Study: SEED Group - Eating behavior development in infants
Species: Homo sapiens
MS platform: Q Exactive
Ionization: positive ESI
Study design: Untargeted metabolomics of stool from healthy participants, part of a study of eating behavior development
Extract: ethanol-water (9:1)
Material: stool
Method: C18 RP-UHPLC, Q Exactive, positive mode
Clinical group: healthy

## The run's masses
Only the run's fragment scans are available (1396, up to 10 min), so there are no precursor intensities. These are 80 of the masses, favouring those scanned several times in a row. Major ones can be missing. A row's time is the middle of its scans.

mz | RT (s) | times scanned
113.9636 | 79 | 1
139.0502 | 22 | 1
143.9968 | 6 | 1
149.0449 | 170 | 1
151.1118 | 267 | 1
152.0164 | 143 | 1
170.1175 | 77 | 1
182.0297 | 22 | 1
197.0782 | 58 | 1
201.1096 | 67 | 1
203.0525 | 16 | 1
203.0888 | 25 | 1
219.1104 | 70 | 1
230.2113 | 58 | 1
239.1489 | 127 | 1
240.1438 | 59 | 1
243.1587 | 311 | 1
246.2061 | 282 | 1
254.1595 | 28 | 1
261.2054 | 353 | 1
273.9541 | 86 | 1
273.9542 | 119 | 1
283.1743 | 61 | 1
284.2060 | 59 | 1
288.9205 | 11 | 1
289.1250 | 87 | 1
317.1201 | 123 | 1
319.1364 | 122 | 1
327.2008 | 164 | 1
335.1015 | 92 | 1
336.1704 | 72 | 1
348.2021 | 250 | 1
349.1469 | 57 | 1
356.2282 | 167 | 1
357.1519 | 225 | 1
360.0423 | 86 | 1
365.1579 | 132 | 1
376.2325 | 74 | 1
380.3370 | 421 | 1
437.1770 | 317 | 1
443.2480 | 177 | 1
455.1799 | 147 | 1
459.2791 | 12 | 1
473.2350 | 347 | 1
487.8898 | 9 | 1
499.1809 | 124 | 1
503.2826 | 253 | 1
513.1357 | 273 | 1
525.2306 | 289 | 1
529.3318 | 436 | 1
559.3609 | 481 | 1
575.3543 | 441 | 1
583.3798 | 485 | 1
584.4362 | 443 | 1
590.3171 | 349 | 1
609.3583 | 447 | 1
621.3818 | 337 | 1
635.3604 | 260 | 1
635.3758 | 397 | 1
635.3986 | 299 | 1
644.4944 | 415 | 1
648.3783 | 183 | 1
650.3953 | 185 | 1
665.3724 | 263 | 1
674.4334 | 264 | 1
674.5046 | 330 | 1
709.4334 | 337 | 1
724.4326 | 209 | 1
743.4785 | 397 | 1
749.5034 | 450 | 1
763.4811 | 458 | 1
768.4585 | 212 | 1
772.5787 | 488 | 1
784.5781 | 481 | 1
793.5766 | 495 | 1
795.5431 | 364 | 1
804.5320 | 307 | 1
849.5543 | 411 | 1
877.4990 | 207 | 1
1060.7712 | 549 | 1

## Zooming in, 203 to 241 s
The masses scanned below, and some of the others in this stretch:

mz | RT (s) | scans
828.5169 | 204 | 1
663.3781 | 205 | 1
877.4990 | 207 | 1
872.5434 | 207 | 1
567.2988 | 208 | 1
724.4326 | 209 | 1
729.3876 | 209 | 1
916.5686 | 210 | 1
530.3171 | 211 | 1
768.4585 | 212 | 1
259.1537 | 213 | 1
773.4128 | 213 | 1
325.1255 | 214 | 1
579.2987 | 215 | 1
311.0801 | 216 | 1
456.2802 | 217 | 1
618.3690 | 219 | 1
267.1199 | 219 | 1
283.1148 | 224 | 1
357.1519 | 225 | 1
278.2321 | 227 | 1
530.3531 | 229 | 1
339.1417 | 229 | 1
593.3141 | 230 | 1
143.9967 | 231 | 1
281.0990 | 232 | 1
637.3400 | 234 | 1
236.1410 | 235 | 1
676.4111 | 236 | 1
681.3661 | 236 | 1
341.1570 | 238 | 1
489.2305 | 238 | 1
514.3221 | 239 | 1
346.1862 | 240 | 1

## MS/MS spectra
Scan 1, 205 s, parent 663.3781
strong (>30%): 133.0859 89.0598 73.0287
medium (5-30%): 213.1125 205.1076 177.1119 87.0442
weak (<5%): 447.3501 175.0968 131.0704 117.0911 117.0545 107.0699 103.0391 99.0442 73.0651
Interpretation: Ion formula probably C29H59O16+. Confidence 0.74.
Peak assignments: 73.0287 C3H5O2+; 73.0651 C4H9O+; 87.0442 C4H7O2+; 89.0598 C4H9O2+; 103.0391 C4H7O3+; 117.0545 C5H9O3+; 131.0704 C6H11O3+; 177.1119 C8H17O4+; 205.1076 C9H17O5+; 213.1125 C11H17O4+

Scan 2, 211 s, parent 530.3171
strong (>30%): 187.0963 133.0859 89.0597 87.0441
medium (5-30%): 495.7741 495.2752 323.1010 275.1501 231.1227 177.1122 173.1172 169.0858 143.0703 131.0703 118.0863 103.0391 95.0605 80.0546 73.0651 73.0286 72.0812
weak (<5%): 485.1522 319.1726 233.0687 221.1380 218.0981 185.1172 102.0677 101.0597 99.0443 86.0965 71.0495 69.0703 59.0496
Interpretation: Ion formula probably C23H48NO12+. Confidence 0.60.
Peak assignments: 72.0812 C4H10N+; 73.0286 C3H5O2+; 73.0651 C4H9O+; 87.0441 C4H7O2+; 89.0597 C4H9O2+; 103.0391 C4H7O3+; 118.0863 C5H12NO2+; 131.0703 C6H11O3+; 143.0703 C7H11O3+; 169.0858 C9H13O3+; 173.1172 C9H17O3+; 177.1122 C8H17O4+; 187.0963 C9H15O4+; 231.1227 C11H19O5+; 275.1501 C13H23O6+

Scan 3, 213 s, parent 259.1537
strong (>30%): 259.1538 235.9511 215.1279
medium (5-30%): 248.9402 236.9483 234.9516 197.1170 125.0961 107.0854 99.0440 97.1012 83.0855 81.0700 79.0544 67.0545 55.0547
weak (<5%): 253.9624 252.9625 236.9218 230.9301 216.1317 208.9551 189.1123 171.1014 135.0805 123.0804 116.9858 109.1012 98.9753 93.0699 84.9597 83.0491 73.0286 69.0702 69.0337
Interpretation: Likely formula C13H22O5 ([M+H]+, ion C13H23O5+). Confidence 0.74.
Peak assignments: 55.0547 C4H7+; 67.0545 C5H7+ loss of C8H16O5; 79.0544 C6H7+ loss of C7H16O5; 81.0700 C6H9+ loss of C7H14O5; 83.0855 C6H11+ loss of C7H12O5; 93.0699 C7H9+ loss of C6H14O5; 97.1012 C7H13+ loss of C6H10O5; 99.0440 C5H7O2+ loss of C8H16O3; 107.0854 C8H11+ loss of C5H12O5; 109.1012 C8H13+ loss of C5H10O5; 123.0804 C8H11O+ loss of C5H12O4; 125.0961 C8H13O+ loss of C5H10O4; 197.1170 C11H17O3+ loss of C2H6O2; 215.1279 C11H19O4+ loss of C2H4O; 259.1538 C13H23O5+ (precursor)
Structure candidates, most likely first: 1,4,7-trioxacyclohexadecane-8,16-dione, O=C1CCCCCCCC(=O)OCCOCCO1 as [M+H]+, p=0.37; bis(2-hydroxyethyl) nonanedioate, O=C(CCCCCCCC(=O)OCCO)OCCO as [M+H-H2O]+, p=0.06; something else, p=0.57

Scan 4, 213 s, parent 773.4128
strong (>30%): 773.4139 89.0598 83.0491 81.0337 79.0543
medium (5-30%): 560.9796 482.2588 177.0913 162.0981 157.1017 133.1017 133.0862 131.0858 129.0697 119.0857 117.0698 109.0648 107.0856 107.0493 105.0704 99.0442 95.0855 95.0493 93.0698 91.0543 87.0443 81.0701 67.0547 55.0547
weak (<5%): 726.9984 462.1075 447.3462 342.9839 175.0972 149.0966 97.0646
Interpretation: Likely formula C33H66O18 ([M+Na]+, ion C33H66NaO18+). This ion alone may not settle the call. Confidence 0.71.
Peak assignments: 55.0547 C4H7+; 67.0547 C5H7+; 79.0543 C6H7+; 81.0337 C5H5O+; 81.0701 C6H9+; 83.0491 C5H7O+; 87.0443 C4H7O2+; 89.0598 C4H9O2+; 91.0543 C7H7+; 93.0698 C7H9+; 95.0493 C6H7O+; 95.0855 C7H11+; 97.0646 C6H9O+; 99.0442 C5H7O2+; 105.0704 C8H9+; 107.0493 C7H7O+; 107.0856 C8H11+; 109.0648 C7H9O+; 117.0698 C9H9+; 119.0857 C9H11+; 129.0697 C10H9+; 131.0858 C10H11+; 149.0966 C10H13O+; 157.1017 C12H13+; 175.0972 C8H15O4+; 177.0913 C11H13O2+; 773.4139 C33H66NaO18+ (precursor)

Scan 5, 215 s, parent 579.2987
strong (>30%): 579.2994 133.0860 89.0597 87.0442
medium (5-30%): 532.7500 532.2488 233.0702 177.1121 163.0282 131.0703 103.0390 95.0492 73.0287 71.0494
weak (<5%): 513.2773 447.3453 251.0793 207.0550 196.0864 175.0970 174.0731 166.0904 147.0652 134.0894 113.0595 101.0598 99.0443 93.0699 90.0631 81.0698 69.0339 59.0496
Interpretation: Likely formula C25H48O13 ([M+Na]+, ion C25H48NaO13+). This ion alone may not settle the call. Confidence 0.86.
Peak assignments: 71.0494 C4H7O+; 73.0287 C3H5O2+; 87.0442 C4H7O2+; 89.0597 C4H9O2+; 95.0492 C6H7O+; 103.0390 C4H7O3+; 131.0703 C6H11O3+; 175.0970 C8H15O4+; 177.1121 C8H17O4+; 579.2994 C25H48NaO13+ (precursor)

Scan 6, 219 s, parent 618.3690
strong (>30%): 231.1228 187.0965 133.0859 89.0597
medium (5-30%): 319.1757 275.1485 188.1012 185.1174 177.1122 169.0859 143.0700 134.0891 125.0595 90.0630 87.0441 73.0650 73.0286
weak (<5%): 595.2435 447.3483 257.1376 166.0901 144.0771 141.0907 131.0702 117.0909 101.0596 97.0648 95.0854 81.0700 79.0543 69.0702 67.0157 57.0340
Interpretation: Likely formula C27H52O14 ([M+NH4]+, ion C27H56NO14+). This scan alone may not settle the call. Confidence 0.88.
Peak assignments: 69.0702 C5H9+; 73.0286 C3H5O2+; 73.0650 C4H9O+; 87.0441 C4H7O2+; 89.0597 C4H9O2+; 97.0648 C6H9O+; 101.0596 C5H9O2+; 125.0595 C7H9O2+; 131.0702 C6H11O3+; 143.0700 C7H11O3+; 169.0859 C9H13O3+; 177.1122 C8H17O4+; 185.1174 C10H17O3+; 187.0965 C9H15O4+; 231.1228 C11H19O5+; 275.1485 C13H23O6+; 319.1757 C15H27O7+
Structure candidates for C27H52O14 [M+NH4]+, most likely first: O=C(O)CCCCCC(=O)OCCOCCOCCOCCOCCOCCOCCOCCOCCOCCO (in silico), p=0.13; something else, p=0.87

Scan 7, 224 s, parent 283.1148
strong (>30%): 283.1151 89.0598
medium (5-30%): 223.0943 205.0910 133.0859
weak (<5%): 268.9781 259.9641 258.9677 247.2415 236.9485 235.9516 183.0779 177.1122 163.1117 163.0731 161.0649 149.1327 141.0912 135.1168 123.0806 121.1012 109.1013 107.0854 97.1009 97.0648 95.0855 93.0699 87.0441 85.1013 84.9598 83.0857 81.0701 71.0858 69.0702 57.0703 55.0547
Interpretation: Likely formula C12H20O6 ([M+Na]+, ion C12H20NaO6+). Confidence 0.86.
Peak assignments: 57.0703 C4H9+; 69.0702 C5H9+; 71.0858 C5H11+; 81.0701 C6H9+; 83.0857 C6H11+; 89.0598 C4H9O2+ loss of C8H11NaO4; 93.0699 C7H9+ loss of C5H11NaO6; 95.0855 C7H11+ loss of C5H9NaO6; 97.1009 C7H13+ loss of C5H7NaO6; 107.0854 C8H11+ loss of C4H9NaO6; 121.1012 C9H13+ loss of C3H7NaO6; 123.0806 C8H11O+ loss of C4H9NaO5; 135.1168 C10H15+ loss of C2H5NaO6; 141.0912 C8H13O2+ loss of C4H7NaO4; 163.0731 C8H12NaO2+ loss of C4H8O4; 163.1117 C11H15O+; 177.1122 C8H17O4+ loss of C4H3NaO2; 223.0943 C10H16NaO4+ loss of C2H4O2; 283.1151 C12H20NaO6+ (precursor)

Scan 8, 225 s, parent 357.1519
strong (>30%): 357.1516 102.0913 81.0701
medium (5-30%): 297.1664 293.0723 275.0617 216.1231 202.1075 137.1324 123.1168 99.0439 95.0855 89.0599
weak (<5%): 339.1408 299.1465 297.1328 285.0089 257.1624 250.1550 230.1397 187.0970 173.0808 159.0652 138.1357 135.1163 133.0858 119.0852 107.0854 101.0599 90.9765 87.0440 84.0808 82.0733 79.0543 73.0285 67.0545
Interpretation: Small ions: 137.1324 C10H17+, 123.1168 C9H15+, 119.0852 C9H11+, 107.0854 C8H11+, 102.0913 C5H12NO+, 99.0439 C5H7O2+, 95.0855 C7H11+, 89.0599 C4H9O2+, 87.0440 C4H7O2+, 84.0808 C5H10N+, 81.0701 C6H9+, 79.0543 C6H7+, 73.0285 C3H5O2+, 67.0545 C5H7+.

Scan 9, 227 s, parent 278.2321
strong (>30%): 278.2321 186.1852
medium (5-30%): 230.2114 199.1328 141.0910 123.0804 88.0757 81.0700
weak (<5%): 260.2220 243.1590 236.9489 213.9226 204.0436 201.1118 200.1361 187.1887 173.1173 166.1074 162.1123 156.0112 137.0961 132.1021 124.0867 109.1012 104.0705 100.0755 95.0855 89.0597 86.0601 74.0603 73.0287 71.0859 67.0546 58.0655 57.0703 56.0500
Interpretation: Ion formula probably C14H32NO4+. This scan alone may not settle the call. Confidence 0.77.
Peak assignments: 56.0500 C3H6N+; 57.0703 C4H9+; 58.0655 C3H8N+; 67.0546 C5H7+; 73.0287 C3H5O2+; 74.0603 C3H8NO+; 81.0700 C6H9+; 86.0601 C4H8NO+; 88.0757 C4H10NO+ loss of C10H22O3; 95.0855 C7H11+; 104.0705 C4H10NO2+ loss of C10H22O2; 109.1012 C8H13+; 123.0804 C8H11O+; 132.1021 C6H14NO2+ loss of C8H18O2; 141.0910 C8H13O2+; 162.1123 C7H16NO3+ loss of C7H16O; 166.1074 C6H16NO4+ loss of C8H16; 186.1852 C11H24NO+ loss of C3H8O3; 230.2114 C13H28NO2+ loss of CH4O2; 260.2220 C14H30NO3+ loss of H2O; 278.2321 C14H32NO4+ (precursor)

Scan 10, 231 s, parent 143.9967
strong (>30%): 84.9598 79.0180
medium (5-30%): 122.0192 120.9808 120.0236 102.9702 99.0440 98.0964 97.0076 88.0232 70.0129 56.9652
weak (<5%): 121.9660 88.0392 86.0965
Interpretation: Likely inorganic or metal-containing ion. This scan alone may not settle the call. Confidence 0.78.

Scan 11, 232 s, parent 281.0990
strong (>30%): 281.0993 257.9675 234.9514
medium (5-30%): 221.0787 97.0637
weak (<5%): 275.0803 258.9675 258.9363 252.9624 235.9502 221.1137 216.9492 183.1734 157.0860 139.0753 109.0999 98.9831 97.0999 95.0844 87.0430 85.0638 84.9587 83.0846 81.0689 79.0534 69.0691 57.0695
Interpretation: Ion formula probably C12H18NaO6+. This scan alone may not settle the call.

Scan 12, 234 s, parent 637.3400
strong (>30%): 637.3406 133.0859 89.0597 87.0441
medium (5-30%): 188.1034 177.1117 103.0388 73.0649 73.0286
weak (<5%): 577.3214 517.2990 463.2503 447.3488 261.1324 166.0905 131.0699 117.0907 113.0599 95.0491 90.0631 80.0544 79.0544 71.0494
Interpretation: Likely formula C28H54O14 ([M+Na]+, ion C28H54NaO14+). This ion alone may not settle the call. Confidence 0.88.
Peak assignments: 73.0286 C3H5O2+; 73.0649 C4H9O+; 87.0441 C4H7O2+; 89.0597 C4H9O2+; 103.0388 C4H7O3+; 177.1117 C8H17O4+; 637.3406 C28H54NaO14+ (precursor)

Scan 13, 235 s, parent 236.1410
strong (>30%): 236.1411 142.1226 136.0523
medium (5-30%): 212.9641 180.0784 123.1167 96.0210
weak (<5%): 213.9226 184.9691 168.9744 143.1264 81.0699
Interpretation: Ion formula probably C11H23ClNO2+. This scan alone may not settle the call. Confidence 0.71.
Peak assignments: 96.0210 C2H7ClNO+ loss of C9H16O; 123.1167 C9H15+; 136.0523 C5H11ClNO+ loss of C6H12O; 142.1226 C8H16NO+ loss of C3H7ClO; 180.0784 C7H15ClNO2+ loss of C4H8; 236.1411 C11H23ClNO2+ (precursor)
Structure candidates for C11H22ClNO2 [M+H]+, most likely first: CC1(C)CC(O)CC(C)(C)N1OCCCl (in silico), p=0.12; something else, p=0.88

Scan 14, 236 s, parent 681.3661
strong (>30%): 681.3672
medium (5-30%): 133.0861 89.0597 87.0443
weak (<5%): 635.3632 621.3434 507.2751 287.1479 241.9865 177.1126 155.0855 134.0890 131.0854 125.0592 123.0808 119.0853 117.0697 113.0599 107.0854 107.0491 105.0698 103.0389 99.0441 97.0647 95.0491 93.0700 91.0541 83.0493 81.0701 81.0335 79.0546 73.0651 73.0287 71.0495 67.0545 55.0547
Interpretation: Likely formula C30H58O15 ([M+Na]+, ion C30H58NaO15+). This ion alone may not settle the call. Confidence 0.86.
Peak assignments: 67.0545 C5H7+; 71.0495 C4H7O+; 73.0287 C3H5O2+; 79.0546 C6H7+; 81.0335 C5H5O+; 81.0701 C6H9+; 83.0493 C5H7O+; 87.0443 C4H7O2+; 89.0597 C4H9O2+; 91.0541 C7H7+; 93.0700 C7H9+; 95.0491 C6H7O+; 97.0647 C6H9O+; 99.0441 C5H7O2+; 103.0389 C4H7O3+; 105.0698 C8H9+; 107.0491 C7H7O+; 123.0808 C8H11O+; 131.0854 C10H11+; 177.1126 C8H17O4+; 681.3672 C30H58NaO15+ (precursor)

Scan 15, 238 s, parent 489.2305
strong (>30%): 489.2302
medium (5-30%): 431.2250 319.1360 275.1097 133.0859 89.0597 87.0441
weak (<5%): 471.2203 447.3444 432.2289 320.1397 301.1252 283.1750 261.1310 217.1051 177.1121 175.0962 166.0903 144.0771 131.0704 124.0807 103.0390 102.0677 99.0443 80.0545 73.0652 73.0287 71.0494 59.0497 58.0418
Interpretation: Likely formula C21H38O11 ([M+Na]+, ion C21H38NaO11+). Confidence 0.79.
Peak assignments: 73.0287 C3H5O2+; 87.0441 C4H7O2+; 89.0597 C4H9O2+; 103.0390 C4H7O3+; 131.0704 C6H11O3+; 177.1121 C8H17O4+; 261.1310 C10H22NaO6+; 275.1097 C10H20NaO7+; 319.1360 C12H24NaO8+ loss of C9H14O3; 431.2250 C19H36NaO9+ loss of C2H2O2; 471.2203 C21H36NaO10+ loss of H2O; 489.2302 C21H38NaO11+ (precursor)

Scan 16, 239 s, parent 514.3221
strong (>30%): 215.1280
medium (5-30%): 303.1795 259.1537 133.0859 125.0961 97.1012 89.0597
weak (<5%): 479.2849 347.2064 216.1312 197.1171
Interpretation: Likely formula C23H44O11 ([M+NH4]+, ion C23H48NO11+). Confidence 0.87.
Peak assignments: 89.0597 C4H9O2+; 97.1012 C7H13+; 125.0961 C8H13O+; 215.1280 C11H19O4+; 259.1537 C13H23O5+; 479.2849 C23H43O10+ loss of H2O + NH3
Structure candidates for C23H44O11 [M+NH4]+, most likely first: O=C(O)CCCCCCCC(=O)OCCOCCOCCOCCOCCOCCOCCO (in silico), p=0.15; O=C(CCCCCCCC(=O)OCCOCCOCCOCCO)OCCOCCOCCO (in silico), p=0.07; something else, p=0.78

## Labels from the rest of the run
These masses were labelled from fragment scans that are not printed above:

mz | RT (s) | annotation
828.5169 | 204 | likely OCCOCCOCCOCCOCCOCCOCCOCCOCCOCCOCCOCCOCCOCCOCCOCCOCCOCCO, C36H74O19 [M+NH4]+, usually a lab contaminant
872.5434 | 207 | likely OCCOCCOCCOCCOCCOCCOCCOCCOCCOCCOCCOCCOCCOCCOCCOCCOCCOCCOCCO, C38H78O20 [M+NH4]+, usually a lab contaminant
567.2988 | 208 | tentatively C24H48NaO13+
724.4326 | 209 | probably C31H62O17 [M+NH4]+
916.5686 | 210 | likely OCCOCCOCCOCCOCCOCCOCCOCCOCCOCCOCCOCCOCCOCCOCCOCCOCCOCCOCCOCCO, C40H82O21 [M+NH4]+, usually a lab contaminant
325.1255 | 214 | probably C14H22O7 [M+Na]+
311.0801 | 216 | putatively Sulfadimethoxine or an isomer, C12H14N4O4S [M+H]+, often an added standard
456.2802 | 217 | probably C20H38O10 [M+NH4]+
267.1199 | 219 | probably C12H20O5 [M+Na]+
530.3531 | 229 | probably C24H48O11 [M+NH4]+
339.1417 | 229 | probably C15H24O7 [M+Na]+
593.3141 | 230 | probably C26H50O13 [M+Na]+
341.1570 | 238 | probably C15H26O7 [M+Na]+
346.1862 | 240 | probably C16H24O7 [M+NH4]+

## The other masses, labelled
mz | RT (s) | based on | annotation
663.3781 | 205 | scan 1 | tentatively C29H59O16+
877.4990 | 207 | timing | probably [M+Na]+ of the molecule that gives 872.5434 (C38H78O20), usually a lab contaminant
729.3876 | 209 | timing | probably [M+Na]+ of the molecule that gives 724.4326 (C31H62O17)
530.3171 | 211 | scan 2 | tentatively C23H48NO12+
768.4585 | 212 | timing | probably [M+NH4]+ of the molecule that gives 773.4128 (C33H66O18)
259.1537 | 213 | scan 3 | probably C13H22O5 [M+H]+
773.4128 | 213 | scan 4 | probably C33H66O18 [M+Na]+
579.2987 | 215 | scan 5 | probably C25H48O13 [M+Na]+
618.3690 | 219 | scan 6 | probably C27H52O14 [M+NH4]+
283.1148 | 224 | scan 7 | probably C12H20O6 [M+Na]+
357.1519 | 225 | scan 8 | not assigned
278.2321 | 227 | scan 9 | tentatively C14H32NO4+
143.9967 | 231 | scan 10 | probably an inorganic or metal-containing ion
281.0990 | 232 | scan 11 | tentatively C12H18NaO6+
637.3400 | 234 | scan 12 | probably C28H54O14 [M+Na]+
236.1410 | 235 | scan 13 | tentatively C11H23ClNO2+
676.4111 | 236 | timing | probably [M+NH4]+ of the molecule that gives 681.3661 (C30H58O15)
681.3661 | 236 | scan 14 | probably C30H58O15 [M+Na]+
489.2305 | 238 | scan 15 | probably C21H38O11 [M+Na]+
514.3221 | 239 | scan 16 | probably C23H44O11 [M+NH4]+

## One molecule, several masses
- At 207 s, 2 masses probably come from one molecule, likely OCCOCCOCCOCCOCCOCCOCCOCCOCCOCCOCCOCCOCCOCCOCCOCCOCCOCCOCCO (C38H78O20), usually a lab contaminant: 872.5434 [M+NH4]+ and 877.4990 [M+Na]+.
- At 209 s, 2 masses probably come from one molecule, C31H62O17: 724.4326 [M+NH4]+ and 729.3876 [M+Na]+.
- At 213 s, 2 masses probably come from one molecule, C33H66O18: 773.4128 [M+Na]+ and 768.4585 [M+NH4]+.
- At 236 s, 2 masses probably come from one molecule, C30H58O15: 681.3661 [M+Na]+ and 676.4111 [M+NH4]+.